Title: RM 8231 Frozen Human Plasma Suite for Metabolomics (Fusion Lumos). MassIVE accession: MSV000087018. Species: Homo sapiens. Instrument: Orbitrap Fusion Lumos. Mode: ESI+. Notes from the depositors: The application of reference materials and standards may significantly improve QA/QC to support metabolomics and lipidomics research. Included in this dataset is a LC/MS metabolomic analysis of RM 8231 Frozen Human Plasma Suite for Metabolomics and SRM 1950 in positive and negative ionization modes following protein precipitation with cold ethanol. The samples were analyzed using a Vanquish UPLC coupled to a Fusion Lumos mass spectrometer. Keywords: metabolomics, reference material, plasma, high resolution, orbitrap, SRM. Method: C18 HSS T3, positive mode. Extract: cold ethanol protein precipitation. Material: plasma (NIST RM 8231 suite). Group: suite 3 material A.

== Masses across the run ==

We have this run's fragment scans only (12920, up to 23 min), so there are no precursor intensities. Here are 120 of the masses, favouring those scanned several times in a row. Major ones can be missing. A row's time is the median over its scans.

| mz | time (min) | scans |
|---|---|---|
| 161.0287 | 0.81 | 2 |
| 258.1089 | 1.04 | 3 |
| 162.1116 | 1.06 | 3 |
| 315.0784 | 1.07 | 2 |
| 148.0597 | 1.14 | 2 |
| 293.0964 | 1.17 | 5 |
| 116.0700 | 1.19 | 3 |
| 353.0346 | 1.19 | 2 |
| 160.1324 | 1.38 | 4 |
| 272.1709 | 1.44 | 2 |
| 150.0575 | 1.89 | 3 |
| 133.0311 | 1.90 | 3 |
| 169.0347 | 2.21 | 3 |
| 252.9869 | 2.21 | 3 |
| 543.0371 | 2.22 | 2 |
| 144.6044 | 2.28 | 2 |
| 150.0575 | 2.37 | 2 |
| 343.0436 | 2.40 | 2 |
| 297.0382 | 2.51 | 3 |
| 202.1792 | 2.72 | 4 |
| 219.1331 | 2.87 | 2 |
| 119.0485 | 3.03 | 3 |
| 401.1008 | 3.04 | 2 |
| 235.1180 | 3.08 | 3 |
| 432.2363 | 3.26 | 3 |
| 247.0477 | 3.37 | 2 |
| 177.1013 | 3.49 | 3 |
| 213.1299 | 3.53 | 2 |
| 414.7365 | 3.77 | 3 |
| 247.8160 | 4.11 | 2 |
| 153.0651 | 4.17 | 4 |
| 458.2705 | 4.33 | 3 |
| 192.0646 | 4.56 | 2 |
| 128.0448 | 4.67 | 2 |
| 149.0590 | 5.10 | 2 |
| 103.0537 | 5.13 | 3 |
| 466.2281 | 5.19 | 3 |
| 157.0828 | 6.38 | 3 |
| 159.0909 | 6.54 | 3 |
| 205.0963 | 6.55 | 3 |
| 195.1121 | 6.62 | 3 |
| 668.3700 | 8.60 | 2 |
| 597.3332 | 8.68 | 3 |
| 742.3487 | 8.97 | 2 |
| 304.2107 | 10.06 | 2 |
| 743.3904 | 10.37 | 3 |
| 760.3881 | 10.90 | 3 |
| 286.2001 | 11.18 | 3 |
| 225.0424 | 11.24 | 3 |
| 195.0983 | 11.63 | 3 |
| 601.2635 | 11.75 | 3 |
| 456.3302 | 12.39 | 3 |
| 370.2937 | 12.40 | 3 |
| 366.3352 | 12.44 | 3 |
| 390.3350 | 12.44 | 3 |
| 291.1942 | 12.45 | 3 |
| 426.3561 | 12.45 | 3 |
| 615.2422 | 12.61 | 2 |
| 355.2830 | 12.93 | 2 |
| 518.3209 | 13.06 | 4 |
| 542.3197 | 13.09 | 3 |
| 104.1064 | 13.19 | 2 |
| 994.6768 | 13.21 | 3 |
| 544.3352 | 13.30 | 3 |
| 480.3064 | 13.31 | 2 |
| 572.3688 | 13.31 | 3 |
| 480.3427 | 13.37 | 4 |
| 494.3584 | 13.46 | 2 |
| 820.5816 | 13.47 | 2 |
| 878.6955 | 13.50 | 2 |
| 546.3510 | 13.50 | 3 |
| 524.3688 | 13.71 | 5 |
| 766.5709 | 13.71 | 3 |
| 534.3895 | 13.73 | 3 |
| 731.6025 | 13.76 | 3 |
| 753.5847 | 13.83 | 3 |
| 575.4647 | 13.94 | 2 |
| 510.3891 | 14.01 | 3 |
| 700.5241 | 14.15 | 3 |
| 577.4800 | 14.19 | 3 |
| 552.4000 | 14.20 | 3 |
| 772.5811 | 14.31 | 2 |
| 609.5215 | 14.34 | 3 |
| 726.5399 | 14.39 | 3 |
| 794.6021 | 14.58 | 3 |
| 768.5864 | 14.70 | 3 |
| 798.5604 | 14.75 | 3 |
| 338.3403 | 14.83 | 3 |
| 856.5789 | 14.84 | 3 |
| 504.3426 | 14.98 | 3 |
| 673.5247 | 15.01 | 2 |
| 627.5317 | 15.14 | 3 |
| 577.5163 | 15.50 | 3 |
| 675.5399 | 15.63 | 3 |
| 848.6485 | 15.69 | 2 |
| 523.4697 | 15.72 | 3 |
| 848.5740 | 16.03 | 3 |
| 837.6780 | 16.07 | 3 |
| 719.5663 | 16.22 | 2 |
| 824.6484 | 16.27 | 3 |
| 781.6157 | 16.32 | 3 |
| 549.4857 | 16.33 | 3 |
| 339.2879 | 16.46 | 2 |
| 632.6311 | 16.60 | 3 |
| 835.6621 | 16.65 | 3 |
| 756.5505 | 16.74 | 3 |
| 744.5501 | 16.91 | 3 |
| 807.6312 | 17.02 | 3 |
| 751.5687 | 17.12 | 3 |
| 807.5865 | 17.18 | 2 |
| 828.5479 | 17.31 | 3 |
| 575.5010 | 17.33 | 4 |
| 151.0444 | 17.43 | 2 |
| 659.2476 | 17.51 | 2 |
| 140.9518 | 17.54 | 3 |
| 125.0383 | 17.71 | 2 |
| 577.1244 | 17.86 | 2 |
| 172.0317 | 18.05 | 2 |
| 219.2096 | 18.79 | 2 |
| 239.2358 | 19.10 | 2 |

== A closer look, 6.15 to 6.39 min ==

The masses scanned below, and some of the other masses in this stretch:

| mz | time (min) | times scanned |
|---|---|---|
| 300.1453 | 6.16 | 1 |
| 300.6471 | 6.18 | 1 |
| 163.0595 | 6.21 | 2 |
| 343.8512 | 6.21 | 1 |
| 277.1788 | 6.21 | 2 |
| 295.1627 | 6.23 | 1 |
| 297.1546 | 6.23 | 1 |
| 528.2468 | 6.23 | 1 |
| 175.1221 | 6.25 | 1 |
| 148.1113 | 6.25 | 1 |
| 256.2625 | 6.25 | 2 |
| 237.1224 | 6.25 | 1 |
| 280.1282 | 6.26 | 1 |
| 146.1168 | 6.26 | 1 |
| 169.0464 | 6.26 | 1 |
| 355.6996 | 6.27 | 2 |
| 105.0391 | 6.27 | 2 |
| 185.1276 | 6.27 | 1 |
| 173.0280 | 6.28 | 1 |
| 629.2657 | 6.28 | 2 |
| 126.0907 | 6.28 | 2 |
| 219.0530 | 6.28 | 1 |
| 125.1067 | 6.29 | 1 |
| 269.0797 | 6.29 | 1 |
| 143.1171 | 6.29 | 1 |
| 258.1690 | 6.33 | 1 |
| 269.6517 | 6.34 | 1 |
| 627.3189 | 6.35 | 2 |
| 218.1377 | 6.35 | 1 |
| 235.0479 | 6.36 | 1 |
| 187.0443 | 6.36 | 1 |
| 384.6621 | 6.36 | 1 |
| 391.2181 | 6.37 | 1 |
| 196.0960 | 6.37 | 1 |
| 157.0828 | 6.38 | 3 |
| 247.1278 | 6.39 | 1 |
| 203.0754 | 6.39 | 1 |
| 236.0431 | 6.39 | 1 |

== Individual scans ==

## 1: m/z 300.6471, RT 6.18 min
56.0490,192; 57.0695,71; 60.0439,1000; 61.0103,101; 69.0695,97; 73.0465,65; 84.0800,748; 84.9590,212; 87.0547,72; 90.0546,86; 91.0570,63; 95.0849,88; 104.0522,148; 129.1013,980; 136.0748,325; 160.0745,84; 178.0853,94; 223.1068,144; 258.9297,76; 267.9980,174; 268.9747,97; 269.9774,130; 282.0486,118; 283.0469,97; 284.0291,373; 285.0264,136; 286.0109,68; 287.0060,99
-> Small ions: 95.0849 C7H11+, 90.0546 C3H8NO2+, 87.0547 C3H7N2O+, 84.0800 C5H10N+, 69.0695 C5H9+, 60.0439 C2H6NO+, 57.0695 C4H9+, 56.0490 C3H6N+. Possible markers: 84.0800 (lysine or pipecolate immonium).

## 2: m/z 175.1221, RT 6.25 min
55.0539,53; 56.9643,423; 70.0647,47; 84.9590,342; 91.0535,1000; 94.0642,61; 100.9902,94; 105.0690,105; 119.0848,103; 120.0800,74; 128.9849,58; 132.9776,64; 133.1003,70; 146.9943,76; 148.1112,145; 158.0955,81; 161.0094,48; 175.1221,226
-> Ion C11H15N2+, likely [M+H]+ of C11H14N2; structure open.
Annotated peaks: 55.0539 C4H7+; 70.0647 C4H8N+; 91.0535 C7H7+ (loss of C4H8N2); 94.0642 C6H8N+ (loss of C5H7N); 105.0690 C8H9+ (loss of C3H6N2); 119.0848 C9H11+ (loss of C2H4N2); 120.0800 C8H10N+ (loss of C3H5N); 133.1003 C10H13+ (loss of CH2N2); 148.1112 C10H14N+ (loss of HCN); 158.0955 C11H12N+ (loss of NH3); 175.1221 C11H15N2+ (precursor)

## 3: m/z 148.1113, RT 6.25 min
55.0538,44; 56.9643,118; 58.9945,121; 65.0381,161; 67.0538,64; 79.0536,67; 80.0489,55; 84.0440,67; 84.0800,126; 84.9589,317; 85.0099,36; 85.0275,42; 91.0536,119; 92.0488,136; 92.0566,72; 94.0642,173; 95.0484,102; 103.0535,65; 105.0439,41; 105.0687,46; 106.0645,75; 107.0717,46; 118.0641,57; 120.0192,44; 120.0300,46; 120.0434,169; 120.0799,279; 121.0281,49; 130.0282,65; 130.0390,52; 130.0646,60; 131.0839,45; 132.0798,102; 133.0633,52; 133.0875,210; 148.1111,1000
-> Tentative composition C10H14N+.
Annotated peaks: 55.0538 C4H7+ (loss of C6H7N); 65.0381 C5H5+ (loss of C5H9N); 67.0538 C5H7+ (loss of C5H7N); 79.0536 C6H7+ (loss of C4H7N); 80.0489 C5H6N+ (loss of C5H8); 84.0800 C5H10N+ (loss of C5H4); 91.0536 C7H7+ (loss of C3H7N); 92.0488 C6H6N+ (loss of C4H8); 94.0642 C6H8N+ (loss of C4H6); 103.0535 C8H7+ (loss of C2H7N); 105.0687 C8H9+ (loss of C2H5N); 106.0645 C7H8N+ (loss of C3H6); 107.0717 C7H9N+•; 118.0641 C8H8N+ (loss of C2H6); 120.0799 C8H10N+ (loss of C2H4); 131.0839 C10H11+ (loss of NH3); 132.0798 C9H10N+ (loss of CH4); 148.1111 C10H14N+ (precursor)

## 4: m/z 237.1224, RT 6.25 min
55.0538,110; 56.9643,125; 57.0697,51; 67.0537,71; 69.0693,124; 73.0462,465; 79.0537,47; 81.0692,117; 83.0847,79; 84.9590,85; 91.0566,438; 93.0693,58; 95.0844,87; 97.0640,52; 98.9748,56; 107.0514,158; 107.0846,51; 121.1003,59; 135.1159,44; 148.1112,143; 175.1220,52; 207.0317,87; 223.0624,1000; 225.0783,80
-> Tentative composition C12H17N2O3+. This ion alone may not settle the call. Much of the strong signal is not assigned to this ion.

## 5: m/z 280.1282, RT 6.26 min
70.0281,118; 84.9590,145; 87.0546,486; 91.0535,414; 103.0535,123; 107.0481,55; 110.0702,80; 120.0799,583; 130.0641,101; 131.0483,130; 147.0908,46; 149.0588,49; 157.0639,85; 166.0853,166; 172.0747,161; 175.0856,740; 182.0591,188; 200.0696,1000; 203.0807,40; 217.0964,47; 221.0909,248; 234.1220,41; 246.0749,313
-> Level 2: asparaginyl-phenylalanine | C13H17N3O4 | [M+H]+ | c1ccccc1CC(NC(=O)C(N)CC(N)=O)C(=O)O.
Annotated peaks: 87.0546 C3H7N2O+; 91.0535 C7H7+ benzyl/tropylium; 103.0535 C8H7+; 107.0481 C7H7O+; 120.0799 C8H10N+ phenylalanine immonium; 130.0641 C9H8N+; 131.0483 C9H7O+; 149.0588 C9H9O2+ (*C(Cc1ccccc1)C(=O)O); 157.0639 C11H9O+; 166.0853 C9H12NO2+ (*NC(Cc1ccccc1)C(=O)O); 172.0747 C11H10NO+; 175.0856 C10H11N2O+; 182.0591 C12H8NO+; 200.0696 C12H10NO2+; 203.0807 C11H11N2O2+ (loss of C2H7NO2); 217.0964 C12H13N2O2+ (loss of CH5NO2); 221.0909 C11H13N2O3+ (*C(N)C(=O)NC(Cc1ccccc1)C(=O)O); 234.1220 C12H16N3O2+ (loss of CH2O2)

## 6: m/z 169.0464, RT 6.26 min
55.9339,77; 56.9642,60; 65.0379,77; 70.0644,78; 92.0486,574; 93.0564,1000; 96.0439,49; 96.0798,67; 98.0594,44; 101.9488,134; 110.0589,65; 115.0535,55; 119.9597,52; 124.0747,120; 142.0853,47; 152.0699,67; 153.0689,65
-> Tentative composition C6H10NaO4+. This spectrum alone may not be enough to confirm it. Much of the strong signal is not assigned to this ion.

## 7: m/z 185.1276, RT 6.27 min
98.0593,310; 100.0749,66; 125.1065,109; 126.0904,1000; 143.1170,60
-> Composition C9H17N2O2+; not identified further.
Annotated peaks: 98.0593 C5H8NO+ (loss of C4H9NO); 100.0749 C5H10NO+ (loss of C4H7NO); 125.1065 C7H13N2+ (loss of C2H4O2); 126.0904 C7H12NO+ (loss of C2H5NO); 143.1170 C7H15N2O+ (loss of C2H2O)

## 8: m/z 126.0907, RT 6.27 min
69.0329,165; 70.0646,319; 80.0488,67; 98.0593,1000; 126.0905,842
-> Composition C7H12NO+; not identified further. Possibly formed in the source.
Annotated peaks: 69.0329 C4H5O+ (loss of C3H7N); 70.0646 C4H8N+ (loss of C3H4O); 80.0488 C5H6N+ (loss of C2H6O); 98.0593 C5H8NO+ (loss of C2H4); 126.0905 C7H12NO+ (precursor)

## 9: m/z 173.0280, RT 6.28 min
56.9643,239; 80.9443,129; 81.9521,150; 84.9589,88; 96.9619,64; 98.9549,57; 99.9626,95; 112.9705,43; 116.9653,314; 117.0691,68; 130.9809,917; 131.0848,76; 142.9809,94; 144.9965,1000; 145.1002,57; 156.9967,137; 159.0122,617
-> Reads as inorganic or metal-containing ion. A better scan would help confirm this.

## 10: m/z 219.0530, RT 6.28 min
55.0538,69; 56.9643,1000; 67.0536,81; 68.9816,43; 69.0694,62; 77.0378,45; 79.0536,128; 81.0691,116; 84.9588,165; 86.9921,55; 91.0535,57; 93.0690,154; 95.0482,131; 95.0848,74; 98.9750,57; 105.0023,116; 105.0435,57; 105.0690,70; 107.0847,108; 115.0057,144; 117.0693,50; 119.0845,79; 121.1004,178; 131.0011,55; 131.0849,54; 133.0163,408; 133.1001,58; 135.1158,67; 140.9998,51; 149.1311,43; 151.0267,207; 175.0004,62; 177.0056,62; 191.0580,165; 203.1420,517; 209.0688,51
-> Likely calcium adduct ion: CaC7H15O5+. A better scan would help confirm this.

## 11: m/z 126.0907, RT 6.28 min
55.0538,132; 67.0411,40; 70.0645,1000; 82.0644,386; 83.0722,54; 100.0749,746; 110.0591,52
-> Composition C7H12NO+; not identified further. Possibly formed in the source.
Annotated peaks: 55.0538 C4H7+ (loss of C3H5NO); 70.0645 C4H8N+ (loss of C3H4O); 82.0644 C5H8N+ (loss of C2H4O); 100.0749 C5H10NO+ (loss of C2H2); 110.0591 C6H8NO+ (loss of CH4)

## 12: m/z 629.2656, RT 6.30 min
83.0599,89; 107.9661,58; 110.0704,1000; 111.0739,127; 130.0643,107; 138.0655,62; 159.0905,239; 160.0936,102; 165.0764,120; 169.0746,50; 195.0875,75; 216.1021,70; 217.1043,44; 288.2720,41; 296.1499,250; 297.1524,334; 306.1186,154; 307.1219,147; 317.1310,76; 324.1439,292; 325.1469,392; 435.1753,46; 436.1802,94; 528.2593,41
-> Ion C28H37N8O9+, likely [M+H]+ of C28H36N8O9; structure open.
Annotated peaks: 83.0599 C4H7N2+; 110.0704 C5H8N3+; 130.0643 C9H8N+; 138.0655 C6H8N3O+; 159.0905 C10H11N2+; 165.0764 C7H9N4O+; 169.0746 C11H9N2+; 296.1499 C18H20N2O2+•; 306.1186 C15H18N2O5+•; 307.1219 C10H19N4O7+; 324.1439 C17H18N5O2+; 325.1469 C13H25O9+; 436.1802 C19H26N5O7+
Candidates for C28H36N8O9 [M+H]+, with the chance of each: CC(O)C(NC(=O)CNC(=O)C(CCC(=O)O)NC(=O)C(Cc1c[nH]c2ccccc12)NC(=O)C(N)Cc1cnc[nH]1)C(=O)O (in silico) (0.07); CC(O)C(NC(=O)C(CCC(=O)O)NC(=O)C(Cc1c[nH]c2ccccc12)NC(=O)C(N)Cc1cnc[nH]1)C(=O)NCC(=O)O (in silico) (0.04); other (0.89)

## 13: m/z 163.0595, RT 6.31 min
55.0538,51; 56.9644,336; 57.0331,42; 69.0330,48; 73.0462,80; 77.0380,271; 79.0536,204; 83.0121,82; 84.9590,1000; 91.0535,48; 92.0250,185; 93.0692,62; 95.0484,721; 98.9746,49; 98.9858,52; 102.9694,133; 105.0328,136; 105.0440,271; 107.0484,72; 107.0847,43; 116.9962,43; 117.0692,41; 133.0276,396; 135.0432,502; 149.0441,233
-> Tentative composition C6H11O5+. Much of the strong signal is not assigned to this ion.

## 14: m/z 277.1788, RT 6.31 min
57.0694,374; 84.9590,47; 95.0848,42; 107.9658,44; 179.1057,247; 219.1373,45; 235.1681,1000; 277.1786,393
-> Tentatively (2,6-ditert-butyl-4-formylphenyl) acetate, CC(=O)Oc1c(C(C)(C)C)cc(C=O)cc1C(C)(C)C or a related isomer (C17H24O3, [M+H]+).
Annotated peaks: 57.0694 C4H9+; 95.0848 C7H11+; 179.1057 C11H15O2+ (loss of C6H10O); 235.1681 C15H23O2+ (loss of C2H2O); 277.1786 C17H25O3+ (precursor)
Candidates for C17H24O3 [M+H]+, with the chance of each: (2,6-ditert-butyl-4-formylphenyl) acetate, CC(=O)Oc1c(C(C)(C)C)cc(C=O)cc1C(C)(C)C (0.29); (2,4-ditert-butyl-6-formylphenyl) acetate, CC(=O)Oc1c(C=O)cc(C(C)(C)C)cc1C(C)(C)C (0.05); (3,6-ditert-butyl-2-formylphenyl) acetate, CC(=O)Oc1c(C(C)(C)C)ccc(C(C)(C)C)c1C=O (0.03); CC(=O)OC=C1C=C(C(C)(C)C)C(=O)C(C(C)(C)C)=C1 (0.03); other (0.60)

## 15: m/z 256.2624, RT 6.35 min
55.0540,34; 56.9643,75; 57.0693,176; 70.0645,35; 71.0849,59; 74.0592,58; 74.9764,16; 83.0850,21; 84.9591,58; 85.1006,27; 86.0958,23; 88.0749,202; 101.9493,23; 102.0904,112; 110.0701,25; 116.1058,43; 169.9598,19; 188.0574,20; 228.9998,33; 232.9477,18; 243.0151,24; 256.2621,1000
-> Likely Palmitamide, CCCCCCCCCCCCCCCC(N)=O or a close isomer (C16H33NO, [M+H]+). Class: Fatty Acyls.
Annotated peaks: 55.0540 C4H7+; 57.0693 C4H9+; 70.0645 C4H8N+; 71.0849 C5H11+; 74.0592 C3H8NO+; 83.0850 C6H11+; 85.1006 C6H13+; 86.0958 C5H12N+; 88.0749 C4H10NO+; 102.0904 C5H12NO+; 116.1058 C6H14NO+; 256.2621 C16H34NO+ (precursor)
Candidates for C16H33NO [M+H]+, with the chance of each: Palmitamide, CCCCCCCCCCCCCCCC(N)=O (0.43); other (0.57)

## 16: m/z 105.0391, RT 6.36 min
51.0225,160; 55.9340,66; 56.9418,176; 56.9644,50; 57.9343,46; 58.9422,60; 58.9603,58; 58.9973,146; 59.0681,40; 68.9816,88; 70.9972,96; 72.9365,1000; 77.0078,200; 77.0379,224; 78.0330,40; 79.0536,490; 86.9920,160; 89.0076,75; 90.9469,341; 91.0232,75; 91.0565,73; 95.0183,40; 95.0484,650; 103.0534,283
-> Losses from the precursor: C2H4 to 77.0078, C2H6O to 58.9973.

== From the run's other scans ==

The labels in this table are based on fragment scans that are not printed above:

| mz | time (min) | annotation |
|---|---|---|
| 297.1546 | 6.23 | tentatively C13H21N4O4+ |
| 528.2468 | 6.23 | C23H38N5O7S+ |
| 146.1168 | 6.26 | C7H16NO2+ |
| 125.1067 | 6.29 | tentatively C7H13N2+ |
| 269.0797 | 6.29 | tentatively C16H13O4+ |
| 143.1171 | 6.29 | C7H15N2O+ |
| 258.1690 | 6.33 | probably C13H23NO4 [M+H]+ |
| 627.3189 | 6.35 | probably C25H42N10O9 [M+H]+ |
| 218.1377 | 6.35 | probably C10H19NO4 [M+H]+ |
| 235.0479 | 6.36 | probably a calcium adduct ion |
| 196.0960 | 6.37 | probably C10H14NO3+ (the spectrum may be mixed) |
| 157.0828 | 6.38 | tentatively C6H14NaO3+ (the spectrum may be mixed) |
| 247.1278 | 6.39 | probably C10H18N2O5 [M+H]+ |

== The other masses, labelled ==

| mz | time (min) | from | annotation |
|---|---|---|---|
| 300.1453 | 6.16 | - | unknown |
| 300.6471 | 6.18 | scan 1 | unknown |
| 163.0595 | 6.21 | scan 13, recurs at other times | tentatively C6H11O5+ (the spectrum may be mixed) (perhaps background, or a peak's tail) |
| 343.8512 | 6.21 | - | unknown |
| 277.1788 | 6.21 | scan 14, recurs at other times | tentatively (2,6-ditert-butyl-4-formylphenyl) acetate or an isomer, C17H24O3 [M+H]+, usually a lab contaminant (perhaps background, or a peak's tail) |
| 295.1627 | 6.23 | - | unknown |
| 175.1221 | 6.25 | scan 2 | probably C11H14N2 [M+H]+ |
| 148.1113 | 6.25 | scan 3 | tentatively C10H14N+ |
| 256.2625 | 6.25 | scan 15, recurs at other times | likely Palmitamide or an isomer, C16H33NO [M+H]+, usually a lab contaminant (perhaps background, or a peak's tail) |
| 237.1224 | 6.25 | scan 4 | tentatively C12H17N2O3+ (the spectrum may be mixed) |
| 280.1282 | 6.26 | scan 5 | putatively asparaginyl-phenylalanine, C13H17N3O4 [M+H]+ |
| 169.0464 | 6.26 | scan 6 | tentatively C6H10NaO4+ (the spectrum may be mixed) |
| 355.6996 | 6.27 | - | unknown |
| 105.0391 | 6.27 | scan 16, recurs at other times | unknown (perhaps background, or a peak's tail) |
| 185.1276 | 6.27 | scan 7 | C9H17N2O2+ |
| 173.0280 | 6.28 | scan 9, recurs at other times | probably an inorganic or metal-containing ion (perhaps background, or a peak's tail) |
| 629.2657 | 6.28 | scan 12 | probably C28H36N8O9 [M+H]+ |
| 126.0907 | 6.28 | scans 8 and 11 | C7H12NO+ |
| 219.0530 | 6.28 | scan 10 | probably a calcium adduct ion |
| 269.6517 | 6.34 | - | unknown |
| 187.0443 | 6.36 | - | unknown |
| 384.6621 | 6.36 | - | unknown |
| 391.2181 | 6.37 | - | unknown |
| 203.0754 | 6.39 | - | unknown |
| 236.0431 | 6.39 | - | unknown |